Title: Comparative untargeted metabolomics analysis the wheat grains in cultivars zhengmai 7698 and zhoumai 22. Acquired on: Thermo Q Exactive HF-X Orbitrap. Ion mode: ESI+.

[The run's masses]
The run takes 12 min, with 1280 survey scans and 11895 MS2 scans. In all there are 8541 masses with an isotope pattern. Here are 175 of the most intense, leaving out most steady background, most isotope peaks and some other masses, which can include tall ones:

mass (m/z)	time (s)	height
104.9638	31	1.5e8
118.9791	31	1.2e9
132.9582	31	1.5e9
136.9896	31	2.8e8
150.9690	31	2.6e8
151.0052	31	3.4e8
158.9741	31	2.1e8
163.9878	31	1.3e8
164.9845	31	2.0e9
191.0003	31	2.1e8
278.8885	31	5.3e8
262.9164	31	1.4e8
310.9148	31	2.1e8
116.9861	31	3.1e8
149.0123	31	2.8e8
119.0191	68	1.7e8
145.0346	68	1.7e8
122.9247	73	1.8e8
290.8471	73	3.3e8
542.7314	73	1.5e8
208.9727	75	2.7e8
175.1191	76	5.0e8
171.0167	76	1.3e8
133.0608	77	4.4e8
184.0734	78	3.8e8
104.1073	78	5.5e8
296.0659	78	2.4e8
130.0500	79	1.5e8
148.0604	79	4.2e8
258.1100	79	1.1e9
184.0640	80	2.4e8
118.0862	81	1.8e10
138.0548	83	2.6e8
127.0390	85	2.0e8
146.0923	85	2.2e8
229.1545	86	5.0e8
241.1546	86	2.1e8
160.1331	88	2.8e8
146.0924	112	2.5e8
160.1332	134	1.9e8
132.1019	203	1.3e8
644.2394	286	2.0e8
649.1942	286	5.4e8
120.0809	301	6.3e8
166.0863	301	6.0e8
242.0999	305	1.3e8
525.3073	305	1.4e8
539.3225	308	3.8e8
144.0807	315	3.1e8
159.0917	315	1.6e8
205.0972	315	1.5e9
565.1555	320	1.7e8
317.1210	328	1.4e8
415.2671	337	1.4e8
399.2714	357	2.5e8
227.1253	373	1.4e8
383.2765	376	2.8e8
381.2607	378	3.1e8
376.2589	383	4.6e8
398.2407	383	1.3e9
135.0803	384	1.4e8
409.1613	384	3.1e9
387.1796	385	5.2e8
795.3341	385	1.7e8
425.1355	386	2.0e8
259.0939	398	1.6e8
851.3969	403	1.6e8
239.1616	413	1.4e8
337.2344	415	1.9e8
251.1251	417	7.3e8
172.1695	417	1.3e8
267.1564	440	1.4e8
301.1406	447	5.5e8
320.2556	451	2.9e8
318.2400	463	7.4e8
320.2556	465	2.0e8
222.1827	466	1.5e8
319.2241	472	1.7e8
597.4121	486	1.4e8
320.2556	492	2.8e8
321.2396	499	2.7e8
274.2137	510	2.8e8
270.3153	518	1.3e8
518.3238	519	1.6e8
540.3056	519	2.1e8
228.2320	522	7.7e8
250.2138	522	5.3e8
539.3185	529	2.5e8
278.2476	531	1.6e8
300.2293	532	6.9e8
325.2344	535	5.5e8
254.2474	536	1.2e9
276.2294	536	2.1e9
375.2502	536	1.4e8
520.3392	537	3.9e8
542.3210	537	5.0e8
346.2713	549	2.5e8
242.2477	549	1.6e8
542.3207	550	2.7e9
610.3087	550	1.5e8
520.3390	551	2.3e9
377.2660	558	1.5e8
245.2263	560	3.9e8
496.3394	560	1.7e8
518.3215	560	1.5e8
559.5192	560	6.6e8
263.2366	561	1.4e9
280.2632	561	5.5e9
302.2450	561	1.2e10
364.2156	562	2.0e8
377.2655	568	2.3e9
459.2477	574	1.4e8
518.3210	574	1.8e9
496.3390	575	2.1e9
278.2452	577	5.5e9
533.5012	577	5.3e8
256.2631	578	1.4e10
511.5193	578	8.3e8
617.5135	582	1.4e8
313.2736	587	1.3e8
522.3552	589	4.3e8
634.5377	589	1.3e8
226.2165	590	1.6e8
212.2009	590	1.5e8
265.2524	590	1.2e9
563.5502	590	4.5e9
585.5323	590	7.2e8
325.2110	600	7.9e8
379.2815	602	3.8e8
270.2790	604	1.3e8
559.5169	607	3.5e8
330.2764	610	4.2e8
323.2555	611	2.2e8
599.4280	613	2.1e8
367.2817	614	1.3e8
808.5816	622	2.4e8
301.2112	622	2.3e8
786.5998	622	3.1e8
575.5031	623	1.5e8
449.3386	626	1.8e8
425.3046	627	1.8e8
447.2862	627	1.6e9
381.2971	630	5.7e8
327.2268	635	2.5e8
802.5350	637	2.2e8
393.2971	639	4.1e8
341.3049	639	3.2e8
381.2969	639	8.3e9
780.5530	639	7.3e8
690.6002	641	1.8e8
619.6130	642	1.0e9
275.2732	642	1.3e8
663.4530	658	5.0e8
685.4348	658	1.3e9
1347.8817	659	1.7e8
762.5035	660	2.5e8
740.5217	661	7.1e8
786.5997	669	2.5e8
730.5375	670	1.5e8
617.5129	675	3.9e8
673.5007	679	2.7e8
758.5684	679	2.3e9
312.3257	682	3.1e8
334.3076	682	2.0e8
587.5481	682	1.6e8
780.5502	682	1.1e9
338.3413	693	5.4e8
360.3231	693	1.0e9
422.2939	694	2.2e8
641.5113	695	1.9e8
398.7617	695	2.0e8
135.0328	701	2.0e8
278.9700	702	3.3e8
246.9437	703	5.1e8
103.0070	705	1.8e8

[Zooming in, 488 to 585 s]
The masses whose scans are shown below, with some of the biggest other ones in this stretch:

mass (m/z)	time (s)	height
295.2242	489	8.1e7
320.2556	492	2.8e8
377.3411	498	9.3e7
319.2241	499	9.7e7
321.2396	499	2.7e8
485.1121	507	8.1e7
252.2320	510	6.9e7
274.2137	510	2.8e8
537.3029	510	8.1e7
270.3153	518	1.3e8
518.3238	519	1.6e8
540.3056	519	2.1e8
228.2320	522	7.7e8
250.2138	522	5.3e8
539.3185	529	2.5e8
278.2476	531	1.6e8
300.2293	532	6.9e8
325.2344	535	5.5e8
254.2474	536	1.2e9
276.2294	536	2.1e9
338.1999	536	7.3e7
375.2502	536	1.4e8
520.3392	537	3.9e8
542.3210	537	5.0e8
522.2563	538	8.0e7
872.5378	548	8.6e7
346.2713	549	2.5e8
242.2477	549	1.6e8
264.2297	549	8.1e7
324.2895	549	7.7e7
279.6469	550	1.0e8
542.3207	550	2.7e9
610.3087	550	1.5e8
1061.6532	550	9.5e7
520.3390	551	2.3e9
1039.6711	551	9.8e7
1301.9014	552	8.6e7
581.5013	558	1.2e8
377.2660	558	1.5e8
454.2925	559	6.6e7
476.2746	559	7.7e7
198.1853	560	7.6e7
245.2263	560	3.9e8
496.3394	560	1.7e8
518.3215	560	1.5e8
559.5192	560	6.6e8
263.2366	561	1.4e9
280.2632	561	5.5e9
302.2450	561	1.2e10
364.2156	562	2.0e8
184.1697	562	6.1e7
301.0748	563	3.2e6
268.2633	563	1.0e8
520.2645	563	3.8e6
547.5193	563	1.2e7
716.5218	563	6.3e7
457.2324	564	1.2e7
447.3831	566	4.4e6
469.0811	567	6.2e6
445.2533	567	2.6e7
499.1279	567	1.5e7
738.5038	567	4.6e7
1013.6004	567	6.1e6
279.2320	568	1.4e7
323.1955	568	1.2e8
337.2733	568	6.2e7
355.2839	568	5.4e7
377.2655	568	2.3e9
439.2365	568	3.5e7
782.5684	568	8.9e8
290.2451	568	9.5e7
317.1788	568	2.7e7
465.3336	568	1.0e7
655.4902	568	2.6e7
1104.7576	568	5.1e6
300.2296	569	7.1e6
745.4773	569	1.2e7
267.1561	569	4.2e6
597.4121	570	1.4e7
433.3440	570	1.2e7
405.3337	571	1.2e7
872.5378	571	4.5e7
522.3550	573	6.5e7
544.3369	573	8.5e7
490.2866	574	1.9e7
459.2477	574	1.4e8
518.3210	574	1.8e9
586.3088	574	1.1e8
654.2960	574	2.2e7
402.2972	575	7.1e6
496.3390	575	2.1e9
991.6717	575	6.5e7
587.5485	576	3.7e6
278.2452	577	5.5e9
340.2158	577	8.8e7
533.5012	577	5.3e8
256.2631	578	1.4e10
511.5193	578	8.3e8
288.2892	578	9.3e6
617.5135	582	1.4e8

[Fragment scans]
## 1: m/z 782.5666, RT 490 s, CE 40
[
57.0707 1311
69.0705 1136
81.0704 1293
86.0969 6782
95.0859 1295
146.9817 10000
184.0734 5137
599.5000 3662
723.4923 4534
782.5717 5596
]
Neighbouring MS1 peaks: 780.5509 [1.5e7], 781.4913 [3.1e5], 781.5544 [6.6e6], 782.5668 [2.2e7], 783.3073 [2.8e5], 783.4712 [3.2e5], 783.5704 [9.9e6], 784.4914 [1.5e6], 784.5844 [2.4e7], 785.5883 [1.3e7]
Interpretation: Ion formula probably C42H82NNaO8P+. Confidence 0.64.
Assigned peaks: 782.5717: C42H82NNaO8P+ precursor | 723.4923: C39H73NaO8P+ | 599.5000: C37H68NaO4+ | 146.9817: C2H5NaO4P+ | 95.0859: C7H11+ | 86.0969: C5H12N+ | 81.0704: C6H9+ | 69.0705: C5H9+ | 57.0707: C4H9+

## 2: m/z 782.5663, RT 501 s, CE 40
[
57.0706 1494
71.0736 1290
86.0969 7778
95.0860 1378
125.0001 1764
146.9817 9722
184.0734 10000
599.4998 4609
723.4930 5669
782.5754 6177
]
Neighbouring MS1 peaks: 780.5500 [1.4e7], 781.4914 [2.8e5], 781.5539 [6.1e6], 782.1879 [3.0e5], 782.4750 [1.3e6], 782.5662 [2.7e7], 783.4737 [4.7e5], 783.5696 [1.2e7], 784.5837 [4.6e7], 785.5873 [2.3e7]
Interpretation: [M+Na]+ of C42H82NO8P. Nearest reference: PC 34:1; the fit is partial.
Assigned peaks: 782.5754: C42H82NNaO8P+ precursor | 723.4930: C39H73NaO8P+ | 599.4998: C37H68NaO4+ | 146.9817: C2H5NaO4P+ | 86.0969: C5H12N+

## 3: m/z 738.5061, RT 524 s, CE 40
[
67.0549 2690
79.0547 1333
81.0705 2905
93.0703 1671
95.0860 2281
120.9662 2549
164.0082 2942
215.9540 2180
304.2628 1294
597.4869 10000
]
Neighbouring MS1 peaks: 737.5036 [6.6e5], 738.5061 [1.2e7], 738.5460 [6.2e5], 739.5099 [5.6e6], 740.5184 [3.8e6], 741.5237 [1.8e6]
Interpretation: Likely the lipid PE 34:2 (C39H74NO8P, [M+Na]+). Another ion of the same compound would help confirm this. Confidence 0.89.
Assigned peaks: 164.0082: C2H8NNaO4P+ | 95.0860: C7H11+ | 93.0703: C7H9+ | 81.0705: C6H9+ | 79.0547: C6H7+ | 67.0549: C5H7+

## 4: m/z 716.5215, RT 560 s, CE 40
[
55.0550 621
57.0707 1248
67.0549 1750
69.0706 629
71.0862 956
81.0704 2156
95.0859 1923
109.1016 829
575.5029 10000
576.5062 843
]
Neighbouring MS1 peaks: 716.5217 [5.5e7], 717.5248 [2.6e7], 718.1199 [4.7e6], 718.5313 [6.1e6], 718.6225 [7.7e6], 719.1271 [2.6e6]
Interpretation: This mass peaks at the same time as that of scan 3, and together they fit one molecule, C39H74NO8P, as [M+Na]+ there and [M+H]+ here. phosphatidylethanolamine; PE 34:2; C39H74NO8P; [M+H]+. Only the total of carbons and double bonds is known.
Assigned peaks: 575.5029: C37H67O4+ | 109.1016: C8H13+ | 95.0859: C7H11+ | 81.0704: C6H9+ | 71.0862: C5H11+ | 69.0706: C5H9+ | 67.0549: C5H7+ | 57.0707: C4H9+ | 55.0550: C4H7+

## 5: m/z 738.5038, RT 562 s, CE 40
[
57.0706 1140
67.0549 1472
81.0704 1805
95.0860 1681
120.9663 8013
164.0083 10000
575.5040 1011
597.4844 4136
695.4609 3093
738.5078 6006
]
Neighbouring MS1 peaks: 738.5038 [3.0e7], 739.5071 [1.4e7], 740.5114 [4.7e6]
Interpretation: Likely formula C39H74NO8P ([M+Na]+, ion C39H74NNaO8P+). Confidence 0.90.
Assigned peaks: 738.5078: C39H74NNaO8P+ precursor | 695.4609: C37H69NaO8P+ | 597.4844: C37H66NaO4+ | 164.0083: C2H8NNaO4P+ | 95.0860: C7H11+ | 81.0704: C6H9+ | 67.0549: C5H7+ | 57.0706: C4H9+

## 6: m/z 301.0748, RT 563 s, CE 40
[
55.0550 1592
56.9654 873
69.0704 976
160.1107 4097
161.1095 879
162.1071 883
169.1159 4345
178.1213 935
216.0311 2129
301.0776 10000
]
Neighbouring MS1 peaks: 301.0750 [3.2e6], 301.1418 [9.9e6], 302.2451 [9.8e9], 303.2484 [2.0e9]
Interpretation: Fragments with one fitting formula: 69.0704 C5H9+, 55.0550 C4H7+. Formula: undetermined. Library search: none. The spectrum may be mixed.

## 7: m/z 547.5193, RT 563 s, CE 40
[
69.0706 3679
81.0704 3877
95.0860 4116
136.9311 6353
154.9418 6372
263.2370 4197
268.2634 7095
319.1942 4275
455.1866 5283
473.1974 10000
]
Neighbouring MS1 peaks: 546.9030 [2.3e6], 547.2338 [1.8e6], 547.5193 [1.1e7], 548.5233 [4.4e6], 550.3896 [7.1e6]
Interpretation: Fragments with one fitting formula: 95.0860 C7H11+, 81.0704 C6H9+, 69.0706 C5H9+. Formula: undetermined. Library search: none.

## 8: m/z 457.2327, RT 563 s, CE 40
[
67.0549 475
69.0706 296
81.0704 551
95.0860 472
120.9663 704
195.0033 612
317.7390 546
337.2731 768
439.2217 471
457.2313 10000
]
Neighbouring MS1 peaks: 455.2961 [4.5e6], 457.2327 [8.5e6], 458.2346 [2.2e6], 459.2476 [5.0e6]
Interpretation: Likely the lipid LPA 18:2 (C21H39O7P, [M+Na]+). Confidence 0.89.
Assigned peaks: 457.2313: C21H39NaO7P+ precursor | 439.2217: C21H37NaO6P+ | 337.2731: C19H38NaO3+ | 195.0033: C3H9NaO6P+ | 95.0860: C7H11+ | 81.0704: C6H9+ | 69.0706: C5H9+ | 67.0549: C5H7+

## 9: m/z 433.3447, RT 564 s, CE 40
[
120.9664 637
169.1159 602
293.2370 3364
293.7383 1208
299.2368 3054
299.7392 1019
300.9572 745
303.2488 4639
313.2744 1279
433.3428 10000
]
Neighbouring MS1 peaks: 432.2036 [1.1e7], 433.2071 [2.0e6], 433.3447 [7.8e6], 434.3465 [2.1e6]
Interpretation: Ion formula probably C29H46NaO+. Another ion of the same compound would help confirm this.

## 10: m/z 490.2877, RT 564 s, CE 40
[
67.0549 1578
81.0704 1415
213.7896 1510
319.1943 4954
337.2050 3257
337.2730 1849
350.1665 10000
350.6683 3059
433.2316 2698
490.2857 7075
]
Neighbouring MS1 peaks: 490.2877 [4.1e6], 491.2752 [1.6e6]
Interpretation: Fragments with one fitting formula: 81.0704 C6H9+, 67.0549 C5H7+. Formula: undetermined. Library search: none.

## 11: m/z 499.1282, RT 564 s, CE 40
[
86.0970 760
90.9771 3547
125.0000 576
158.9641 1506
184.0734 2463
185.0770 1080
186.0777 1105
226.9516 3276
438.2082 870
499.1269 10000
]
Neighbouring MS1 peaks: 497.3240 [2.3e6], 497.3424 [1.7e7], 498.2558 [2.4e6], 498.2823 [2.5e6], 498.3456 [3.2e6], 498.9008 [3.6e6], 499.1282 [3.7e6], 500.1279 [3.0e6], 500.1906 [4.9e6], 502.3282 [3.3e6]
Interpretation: Fragments with one fitting formula: 86.0970 C5H12N+. Formula: undetermined. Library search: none.

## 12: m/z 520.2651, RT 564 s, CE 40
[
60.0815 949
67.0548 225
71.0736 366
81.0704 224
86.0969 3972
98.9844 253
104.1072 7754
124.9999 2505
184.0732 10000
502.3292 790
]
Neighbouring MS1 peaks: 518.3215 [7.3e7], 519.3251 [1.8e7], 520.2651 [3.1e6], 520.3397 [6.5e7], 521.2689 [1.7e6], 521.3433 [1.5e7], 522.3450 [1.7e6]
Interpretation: Fragments with one fitting formula: 104.1072 C5H14NO+, 86.0969 C5H12N+, 60.0815 C3H10N+. Possible markers: 104.1072 (choline). Formula: undetermined. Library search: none. The spectrum may be mixed.

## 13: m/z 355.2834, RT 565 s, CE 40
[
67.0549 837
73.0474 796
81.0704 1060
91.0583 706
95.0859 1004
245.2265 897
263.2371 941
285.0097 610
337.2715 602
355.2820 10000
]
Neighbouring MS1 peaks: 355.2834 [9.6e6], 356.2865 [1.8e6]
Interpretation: [M+H]+ of C21H38O4. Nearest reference: MG 18:2; the fit is partial. (monoacylglycerol).
Assigned peaks: 355.2820: C21H39O4+ precursor | 95.0859: C7H11+ | 81.0704: C6H9+ | 67.0549: C5H7+

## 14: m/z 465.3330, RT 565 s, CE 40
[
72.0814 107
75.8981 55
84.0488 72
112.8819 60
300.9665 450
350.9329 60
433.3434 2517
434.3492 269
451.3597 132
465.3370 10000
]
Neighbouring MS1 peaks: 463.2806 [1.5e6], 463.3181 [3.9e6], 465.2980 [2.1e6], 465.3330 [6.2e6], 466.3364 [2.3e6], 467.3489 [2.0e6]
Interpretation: Composition C29H46NaO3+; not identified further. Another ion of the same compound would help confirm this.

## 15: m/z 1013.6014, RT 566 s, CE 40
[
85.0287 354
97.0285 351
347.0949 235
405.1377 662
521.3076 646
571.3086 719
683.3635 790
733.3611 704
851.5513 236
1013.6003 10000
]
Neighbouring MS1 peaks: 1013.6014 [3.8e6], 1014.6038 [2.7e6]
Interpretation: Neutral losses: C6H10O5 to 851.5513. Fragments with one fitting formula: 97.0285 C5H5O2+, 85.0287 C4H5O2+. Formula: undetermined. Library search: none.

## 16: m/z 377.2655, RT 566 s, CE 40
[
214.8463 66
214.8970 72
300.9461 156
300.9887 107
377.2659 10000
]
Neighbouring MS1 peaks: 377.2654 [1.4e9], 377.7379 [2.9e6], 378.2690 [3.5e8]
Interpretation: Comes out with scan 13, and the two masses fit one molecule, C21H38O4, as [M+H]+ there and [M+Na]+ here. That would make the ion C21H38NaO4+.

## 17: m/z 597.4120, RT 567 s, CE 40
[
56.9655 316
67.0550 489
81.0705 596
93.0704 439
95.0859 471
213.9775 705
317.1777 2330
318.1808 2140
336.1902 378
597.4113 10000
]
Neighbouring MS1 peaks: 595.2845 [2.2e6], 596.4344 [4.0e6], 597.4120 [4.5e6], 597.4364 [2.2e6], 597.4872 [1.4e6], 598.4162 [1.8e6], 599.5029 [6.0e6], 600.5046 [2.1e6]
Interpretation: Fragments with one fitting formula: 95.0859 C7H11+, 93.0704 C7H9+, 81.0705 C6H9+, 67.0550 C5H7+. Formula: undetermined. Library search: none.

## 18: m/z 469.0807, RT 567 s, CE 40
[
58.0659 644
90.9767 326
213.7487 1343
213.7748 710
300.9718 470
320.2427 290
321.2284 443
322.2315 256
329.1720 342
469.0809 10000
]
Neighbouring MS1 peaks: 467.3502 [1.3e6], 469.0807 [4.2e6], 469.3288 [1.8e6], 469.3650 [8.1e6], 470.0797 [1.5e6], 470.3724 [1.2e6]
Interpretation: Fragments with one fitting formula: 58.0659 C3H8N+. Formula: undetermined. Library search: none. The spectrum may be mixed.

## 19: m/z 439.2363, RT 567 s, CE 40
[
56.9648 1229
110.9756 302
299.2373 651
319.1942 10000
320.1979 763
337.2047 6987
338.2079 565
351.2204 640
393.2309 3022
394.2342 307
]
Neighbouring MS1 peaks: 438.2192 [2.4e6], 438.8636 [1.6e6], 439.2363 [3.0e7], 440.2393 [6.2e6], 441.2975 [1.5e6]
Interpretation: Neutral losses: CH2O2 to 393.2309. Candidate ion formulas, none certain: C21H35N4O4S+ 0.11. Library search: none.

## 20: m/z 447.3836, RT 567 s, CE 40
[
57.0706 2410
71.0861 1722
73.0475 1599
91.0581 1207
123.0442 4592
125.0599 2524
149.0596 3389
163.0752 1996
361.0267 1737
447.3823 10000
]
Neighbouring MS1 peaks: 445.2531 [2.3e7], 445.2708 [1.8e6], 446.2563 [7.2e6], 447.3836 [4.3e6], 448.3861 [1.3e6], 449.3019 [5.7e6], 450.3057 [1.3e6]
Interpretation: Tentatively 5-(2'-Oxotricosyl)Resorcinol, CCCCCCCCCCCCCCCCCCCCCC(=O)Cc1cc(O)cc(O)c1 or a related isomer (C29H50O3, [M+H]+). Confidence 0.65.
Assigned peaks: 447.3823: C29H51O3+ precursor | 163.0752: C10H11O2+ | 149.0596: C9H9O2+ | 125.0599: C7H9O2+ | 123.0442: C7H7O2+ | 71.0861: C5H11+ | 57.0706: C4H9+

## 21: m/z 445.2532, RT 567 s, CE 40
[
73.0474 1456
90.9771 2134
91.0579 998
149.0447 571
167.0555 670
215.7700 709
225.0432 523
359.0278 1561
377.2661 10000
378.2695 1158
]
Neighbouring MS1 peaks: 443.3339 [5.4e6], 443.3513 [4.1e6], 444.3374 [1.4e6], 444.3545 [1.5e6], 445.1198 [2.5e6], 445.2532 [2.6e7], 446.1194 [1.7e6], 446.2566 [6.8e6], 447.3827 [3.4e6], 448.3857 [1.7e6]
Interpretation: Candidate ion formulas, none certain: C21H37N2O8+ 0.15. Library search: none.

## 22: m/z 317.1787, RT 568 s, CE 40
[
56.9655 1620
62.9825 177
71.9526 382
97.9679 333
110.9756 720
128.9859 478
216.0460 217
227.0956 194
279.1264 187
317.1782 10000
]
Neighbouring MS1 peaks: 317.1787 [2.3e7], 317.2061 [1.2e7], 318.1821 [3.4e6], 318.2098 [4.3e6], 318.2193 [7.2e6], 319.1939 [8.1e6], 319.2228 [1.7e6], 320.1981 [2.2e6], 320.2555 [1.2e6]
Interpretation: Reads as calcium adduct ion (CaC18H29O2+). Confidence 0.93.

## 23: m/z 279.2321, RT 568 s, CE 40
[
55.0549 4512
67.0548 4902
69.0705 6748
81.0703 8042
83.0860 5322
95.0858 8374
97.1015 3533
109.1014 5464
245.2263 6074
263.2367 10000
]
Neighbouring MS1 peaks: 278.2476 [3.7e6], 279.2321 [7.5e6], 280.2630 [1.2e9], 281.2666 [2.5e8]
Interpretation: Composition C18H31O2+; not identified further. Confidence 1.00.
Assigned peaks: 109.1014: C8H13+ | 97.1015: C7H13+ | 95.0858: C7H11+ | 83.0860: C6H11+ | 81.0703: C6H9+ | 69.0705: C5H9+ | 67.0548: C5H7+ | 55.0549: C4H7+

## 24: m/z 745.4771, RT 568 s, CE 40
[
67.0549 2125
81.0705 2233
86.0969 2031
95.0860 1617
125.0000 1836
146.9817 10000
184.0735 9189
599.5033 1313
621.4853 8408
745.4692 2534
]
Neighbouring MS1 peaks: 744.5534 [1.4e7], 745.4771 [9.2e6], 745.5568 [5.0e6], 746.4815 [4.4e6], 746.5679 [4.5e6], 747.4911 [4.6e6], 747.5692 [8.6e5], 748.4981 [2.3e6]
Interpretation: Fragments with one fitting formula: 95.0860 C7H11+, 86.0969 C5H12N+, 81.0705 C6H9+, 67.0549 C5H7+. Formula: undetermined. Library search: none.

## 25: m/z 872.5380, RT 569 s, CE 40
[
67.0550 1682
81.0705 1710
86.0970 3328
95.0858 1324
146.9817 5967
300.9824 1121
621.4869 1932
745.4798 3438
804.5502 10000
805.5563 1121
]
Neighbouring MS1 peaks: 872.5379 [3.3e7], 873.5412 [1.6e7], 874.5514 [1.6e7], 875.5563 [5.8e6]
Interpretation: Fragments with one fitting formula: 95.0858 C7H11+, 86.0970 C5H12N+, 81.0705 C6H9+, 67.0550 C5H7+. Possible markers: 86.0970 (leucine or isoleucine immonium). Formula: undetermined. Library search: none.

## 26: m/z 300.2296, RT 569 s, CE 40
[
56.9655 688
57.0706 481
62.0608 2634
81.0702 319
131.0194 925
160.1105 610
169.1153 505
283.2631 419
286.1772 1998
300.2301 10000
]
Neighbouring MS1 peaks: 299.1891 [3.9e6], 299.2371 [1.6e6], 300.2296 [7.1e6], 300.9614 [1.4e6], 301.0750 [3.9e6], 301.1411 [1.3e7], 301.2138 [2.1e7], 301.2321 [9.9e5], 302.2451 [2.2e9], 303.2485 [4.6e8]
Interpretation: Composition C18H31NNaO+; not identified further. Another ion of the same compound would help confirm this. Confidence 0.94.
Assigned peaks: 300.2301: C18H31NNaO+ precursor | 160.1105: C9H15NNa+ | 81.0702: C6H9+ | 62.0608: C2H8NO+ | 57.0706: C4H9+

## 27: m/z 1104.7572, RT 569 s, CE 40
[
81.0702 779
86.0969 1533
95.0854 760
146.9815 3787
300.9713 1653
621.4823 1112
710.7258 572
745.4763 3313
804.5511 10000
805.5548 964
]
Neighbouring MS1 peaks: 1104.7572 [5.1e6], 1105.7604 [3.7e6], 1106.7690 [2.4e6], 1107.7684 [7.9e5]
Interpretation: Fragments with one fitting formula: 95.0854 C7H11+, 86.0969 C5H12N+, 81.0702 C6H9+. Possible markers: 86.0969 (leucine or isoleucine immonium). Formula: undetermined. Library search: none.

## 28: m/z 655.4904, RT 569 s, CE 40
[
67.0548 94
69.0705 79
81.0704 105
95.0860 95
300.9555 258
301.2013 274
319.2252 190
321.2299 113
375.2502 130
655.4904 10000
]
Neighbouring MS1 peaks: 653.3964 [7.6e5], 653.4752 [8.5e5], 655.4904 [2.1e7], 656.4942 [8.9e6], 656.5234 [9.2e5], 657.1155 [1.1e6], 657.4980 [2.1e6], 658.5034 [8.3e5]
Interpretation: Ion formula probably C39H68NaO6+.
Assigned peaks: 655.4904: C39H68NaO6+ precursor | 375.2502: C21H36NaO4+ | 319.2252: C18H32NaO3+ | 301.2013: C16H29O5+ | 95.0860: C7H11+ | 81.0704: C6H9+ | 69.0705: C5H9+ | 67.0548: C5H7+

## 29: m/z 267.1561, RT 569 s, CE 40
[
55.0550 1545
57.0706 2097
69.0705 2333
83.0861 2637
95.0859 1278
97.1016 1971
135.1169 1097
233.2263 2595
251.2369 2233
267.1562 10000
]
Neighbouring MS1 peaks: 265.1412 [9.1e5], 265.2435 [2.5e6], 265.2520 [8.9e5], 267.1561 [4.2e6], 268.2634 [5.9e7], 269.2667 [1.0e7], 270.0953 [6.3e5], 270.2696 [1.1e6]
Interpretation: Fragments with one fitting formula: 97.1016 C7H13+, 95.0859 C7H11+, 83.0861 C6H11+, 69.0705 C5H9+, 57.0706 C4H9+, 55.0550 C4H7+. Formula: undetermined. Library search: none.

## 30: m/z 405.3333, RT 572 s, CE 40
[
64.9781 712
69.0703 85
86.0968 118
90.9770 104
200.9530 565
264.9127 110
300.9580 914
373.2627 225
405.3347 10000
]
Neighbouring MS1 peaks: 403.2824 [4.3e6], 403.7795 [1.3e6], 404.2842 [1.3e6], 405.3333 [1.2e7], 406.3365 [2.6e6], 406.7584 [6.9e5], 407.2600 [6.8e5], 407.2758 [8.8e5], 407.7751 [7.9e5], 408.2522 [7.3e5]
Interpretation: Fragments with one fitting formula: 86.0968 C5H12N+, 69.0703 C5H9+. Formula: undetermined. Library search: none.

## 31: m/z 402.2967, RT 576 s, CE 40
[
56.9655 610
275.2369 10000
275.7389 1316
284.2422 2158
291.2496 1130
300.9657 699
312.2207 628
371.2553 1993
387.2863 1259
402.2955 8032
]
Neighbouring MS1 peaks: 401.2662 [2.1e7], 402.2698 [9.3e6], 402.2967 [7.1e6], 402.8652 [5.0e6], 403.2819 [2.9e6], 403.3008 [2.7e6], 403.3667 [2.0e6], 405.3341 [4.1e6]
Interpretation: Formula: undetermined. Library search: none. The spectrum may be mixed.

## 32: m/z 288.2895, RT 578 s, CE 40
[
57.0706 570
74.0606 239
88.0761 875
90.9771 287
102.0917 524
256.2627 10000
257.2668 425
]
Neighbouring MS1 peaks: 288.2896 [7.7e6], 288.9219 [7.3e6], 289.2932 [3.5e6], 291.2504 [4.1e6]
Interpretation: Fragments with one fitting formula: 102.0917 C5H12NO+, 88.0761 C4H10NO+, 57.0706 C4H9+. Formula: undetermined. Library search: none.

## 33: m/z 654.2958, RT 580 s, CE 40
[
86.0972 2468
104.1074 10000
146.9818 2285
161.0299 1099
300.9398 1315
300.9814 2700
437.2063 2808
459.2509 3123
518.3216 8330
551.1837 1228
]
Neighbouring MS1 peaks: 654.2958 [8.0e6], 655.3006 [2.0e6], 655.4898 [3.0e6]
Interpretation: Fragments with one fitting formula: 104.1074 C5H14NO+, 86.0972 C5H12N+. Possible markers: 104.1074 (choline), 86.0972 (leucine or isoleucine immonium). Formula: undetermined. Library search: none.

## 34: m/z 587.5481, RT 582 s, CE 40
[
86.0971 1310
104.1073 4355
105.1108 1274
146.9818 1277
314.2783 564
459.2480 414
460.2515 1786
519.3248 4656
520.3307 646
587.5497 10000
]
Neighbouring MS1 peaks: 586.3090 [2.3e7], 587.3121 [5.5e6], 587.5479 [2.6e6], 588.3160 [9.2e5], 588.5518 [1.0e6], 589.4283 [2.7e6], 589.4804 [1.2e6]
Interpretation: Fragments with one fitting formula: 104.1073 C5H14NO+, 86.0971 C5H12N+. Possible markers: 104.1073 (choline), 86.0971 (leucine or isoleucine immonium). Formula: undetermined. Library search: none. The spectrum may be mixed.

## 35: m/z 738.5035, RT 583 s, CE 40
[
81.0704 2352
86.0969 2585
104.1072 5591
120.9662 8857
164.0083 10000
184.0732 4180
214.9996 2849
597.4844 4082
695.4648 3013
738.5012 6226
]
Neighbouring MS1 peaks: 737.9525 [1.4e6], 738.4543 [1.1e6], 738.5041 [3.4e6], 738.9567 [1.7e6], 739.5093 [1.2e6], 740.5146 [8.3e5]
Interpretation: Neutral losses: C2H8NO4P to 597.4844. Fragments with one fitting formula: 104.1072 C5H14NO+, 86.0969 C5H12N+, 81.0704 C6H9+. Possible markers: 104.1072 (choline). Formula: undetermined. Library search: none. The spectrum may be mixed.

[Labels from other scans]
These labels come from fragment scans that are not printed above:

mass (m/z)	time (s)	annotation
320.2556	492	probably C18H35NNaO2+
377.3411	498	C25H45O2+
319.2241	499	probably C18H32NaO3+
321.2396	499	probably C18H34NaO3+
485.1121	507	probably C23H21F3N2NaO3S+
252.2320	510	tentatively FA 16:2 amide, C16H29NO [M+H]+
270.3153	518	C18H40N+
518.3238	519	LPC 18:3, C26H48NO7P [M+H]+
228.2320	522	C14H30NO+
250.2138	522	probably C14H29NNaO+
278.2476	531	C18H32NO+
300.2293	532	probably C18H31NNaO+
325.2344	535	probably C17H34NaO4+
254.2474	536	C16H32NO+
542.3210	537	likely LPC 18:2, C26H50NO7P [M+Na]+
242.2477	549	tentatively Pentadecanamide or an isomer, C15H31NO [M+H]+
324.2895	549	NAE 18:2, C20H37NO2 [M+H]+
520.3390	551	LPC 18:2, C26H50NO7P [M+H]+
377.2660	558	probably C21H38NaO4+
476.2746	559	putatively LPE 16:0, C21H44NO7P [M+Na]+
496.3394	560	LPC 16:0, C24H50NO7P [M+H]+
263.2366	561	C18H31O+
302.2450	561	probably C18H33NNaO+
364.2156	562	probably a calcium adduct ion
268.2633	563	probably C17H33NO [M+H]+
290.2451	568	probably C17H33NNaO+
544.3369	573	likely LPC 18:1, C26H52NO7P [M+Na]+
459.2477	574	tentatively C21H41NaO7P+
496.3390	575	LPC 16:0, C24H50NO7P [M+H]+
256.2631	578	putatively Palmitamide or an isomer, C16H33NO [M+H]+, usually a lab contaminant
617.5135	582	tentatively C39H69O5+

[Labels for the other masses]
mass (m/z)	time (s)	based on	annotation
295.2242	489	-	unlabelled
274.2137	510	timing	probably [M+Na]+ of the molecule that gives 252.2320 (tentatively FA 16:2 amide)
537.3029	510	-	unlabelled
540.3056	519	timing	probably [M+Na]+ of the molecule that gives 518.3238 (LPC 18:3)
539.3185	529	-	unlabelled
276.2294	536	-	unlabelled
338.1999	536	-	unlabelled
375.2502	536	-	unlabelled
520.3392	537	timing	probably [M+H]+ of the molecule that gives 542.3210 (likely LPC 18:2)
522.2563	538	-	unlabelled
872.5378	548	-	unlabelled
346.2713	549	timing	probably [M+Na]+ of the molecule that gives 324.2895 (NAE 18:2)
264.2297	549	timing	probably [M+Na]+ of the molecule that gives 242.2477 (tentatively Pentadecanamide or an isomer)
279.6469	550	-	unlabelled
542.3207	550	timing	probably [M+Na]+ of the molecule that gives 520.3390 (LPC 18:2)
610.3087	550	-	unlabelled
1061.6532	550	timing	probably [2M+Na]+ of the molecule that gives 520.3390 (LPC 18:2)
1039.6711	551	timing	probably [2M+H]+ of the molecule that gives 520.3390 (LPC 18:2)
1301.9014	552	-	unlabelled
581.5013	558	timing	probably [2M+Na]+ of the molecule that gives 302.2450 (C18H33NO)
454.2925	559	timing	probably [M+H]+ of the molecule that gives 476.2746 (putatively LPE 16:0)
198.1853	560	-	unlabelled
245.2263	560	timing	probably [M+H-H2O]+ of the molecule that gives 263.2366 (C18H30O)
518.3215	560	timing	probably [M+Na]+ of the molecule that gives 496.3394 (LPC 16:0)
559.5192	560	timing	probably [2M+H]+ of the molecule that gives 302.2450 (C18H33NO)
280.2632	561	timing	probably [M+H]+ of the molecule that gives 302.2450 (C18H33NO)
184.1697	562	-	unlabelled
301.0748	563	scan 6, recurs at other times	unlabelled (perhaps background, or a peak's tail)
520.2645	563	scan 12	unlabelled
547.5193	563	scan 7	unlabelled
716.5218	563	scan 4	PE 34:2, C39H74NO8P [M+H]+
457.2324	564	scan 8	likely LPA 18:2, C21H39O7P [M+Na]+
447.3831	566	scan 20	tentatively 5-(2'-Oxotricosyl)Resorcinol or an isomer, C29H50O3 [M+H]+
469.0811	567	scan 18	unlabelled
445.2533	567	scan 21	unlabelled
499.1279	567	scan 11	unlabelled
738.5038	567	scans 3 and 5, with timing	probably [M+Na]+ of the molecule that gives 716.5218 (PE 34:2)
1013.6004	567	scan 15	unlabelled
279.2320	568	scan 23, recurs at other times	C18H31O2+ (perhaps background, or a peak's tail)
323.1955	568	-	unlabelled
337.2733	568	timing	probably [M+H-H2O]+ of the molecule that gives 355.2839 (tentatively MG 18:2 or an isomer)
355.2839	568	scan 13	tentatively MG 18:2 or an isomer, C21H38O4 [M+H]+
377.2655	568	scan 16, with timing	probably [M+Na]+ of the molecule that gives 355.2839 (tentatively MG 18:2 or an isomer)
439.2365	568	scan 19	unlabelled
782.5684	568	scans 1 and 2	tentatively PC 34:1 or an isomer, C42H82NO8P [M+Na]+
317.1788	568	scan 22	probably a calcium adduct ion
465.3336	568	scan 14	probably C29H46NaO3+
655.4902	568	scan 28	tentatively C39H68NaO6+
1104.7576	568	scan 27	unlabelled
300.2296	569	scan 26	probably C18H31NNaO+
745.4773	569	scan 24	unlabelled
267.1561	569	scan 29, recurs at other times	unlabelled (perhaps background, or a peak's tail)
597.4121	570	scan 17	unlabelled
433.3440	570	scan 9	tentatively C29H46NaO+
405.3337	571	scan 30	unlabelled
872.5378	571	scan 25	unlabelled
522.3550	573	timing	probably [M+H]+ of the molecule that gives 544.3369 (likely LPC 18:1)
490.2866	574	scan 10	unlabelled
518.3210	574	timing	probably [M+Na]+ of the molecule that gives 496.3390 (LPC 16:0)
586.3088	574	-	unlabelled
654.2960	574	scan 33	unlabelled
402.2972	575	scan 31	unlabelled
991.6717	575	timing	probably [2M+H]+ of the molecule that gives 496.3390 (LPC 16:0)
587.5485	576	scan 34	unlabelled
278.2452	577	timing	probably [M+Na]+ of the molecule that gives 256.2631 (putatively Palmitamide or an isomer), usually a lab contaminant
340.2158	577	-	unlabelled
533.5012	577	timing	probably [2M+Na]+ of the molecule that gives 256.2631 (putatively Palmitamide or an isomer), usually a lab contaminant
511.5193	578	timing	probably [2M+H]+ of the molecule that gives 256.2631 (putatively Palmitamide or an isomer), usually a lab contaminant
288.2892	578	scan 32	unlabelled

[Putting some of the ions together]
- At 510 s, 2 masses probably come from one molecule, tentatively FA 16:2 amide (C16H29NO): 252.2320 [M+H]+ and 274.2137 [M+Na]+.
- At 519 s, 2 masses probably come from one molecule, LPC 18:3 (C26H48NO7P): 518.3238 [M+H]+ and 540.3056 [M+Na]+.
- At 537 s, 2 masses probably come from one molecule, likely LPC 18:2 (C26H50NO7P): 542.3210 [M+Na]+ and 520.3392 [M+H]+.
- At 549 s, 2 masses probably come from one molecule, NAE 18:2 (C20H37NO2): 324.2895 [M+H]+ and 346.2713 [M+Na]+.
- At 549 s, 2 masses probably come from one molecule, tentatively Pentadecanamide or an isomer (C15H31NO): 242.2477 [M+H]+ and 264.2297 [M+Na]+.
- At 551 s, 4 masses probably come from one molecule, LPC 18:2 (C26H50NO7P): 520.3390 [M+H]+, 542.3207 [M+Na]+, 1039.6711 [2M+H]+ and 1061.6532 [2M+Na]+.
- At 559 s, 2 masses probably come from one molecule, putatively LPE 16:0 (C21H44NO7P): 476.2746 [M+Na]+ and 454.2925 [M+H]+.
- At 560 s, 2 masses probably come from one molecule, LPC 16:0 (C24H50NO7P): 496.3394 [M+H]+ and 518.3215 [M+Na]+.
- At 561 s, 4 masses probably come from one molecule, C18H33NO: 302.2450 [M+Na]+, 280.2632 [M+H]+, 559.5192 [2M+H]+ and 581.5013 [2M+Na]+.
- At 561 s, 2 masses probably come from one molecule, C18H30O: 263.2366 [M+H]+ and 245.2263 [M+H-H2O]+.
- At 563 s, 2 masses probably come from one molecule, PE 34:2 (C39H74NO8P): 716.5218 [M+H]+ and 738.5038 [M+Na]+.
- At 568 s, 3 masses probably come from one molecule, tentatively MG 18:2 or an isomer (C21H38O4): 355.2839 [M+H]+, 377.2655 [M+Na]+ and 337.2733 [M+H-H2O]+.
- At 573 s, 2 masses probably come from one molecule, likely LPC 18:1 (C26H52NO7P): 544.3369 [M+Na]+ and 522.3550 [M+H]+.
- At 575 s, 3 masses probably come from one molecule, LPC 16:0 (C24H50NO7P): 496.3390 [M+H]+, 518.3210 [M+Na]+ and 991.6717 [2M+H]+.
- At 578 s, 4 masses probably come from one molecule, putatively Palmitamide or an isomer (C16H33NO), usually a lab contaminant: 256.2631 [M+H]+, 278.2452 [M+Na]+, 511.5193 [2M+H]+ and 533.5012 [2M+Na]+.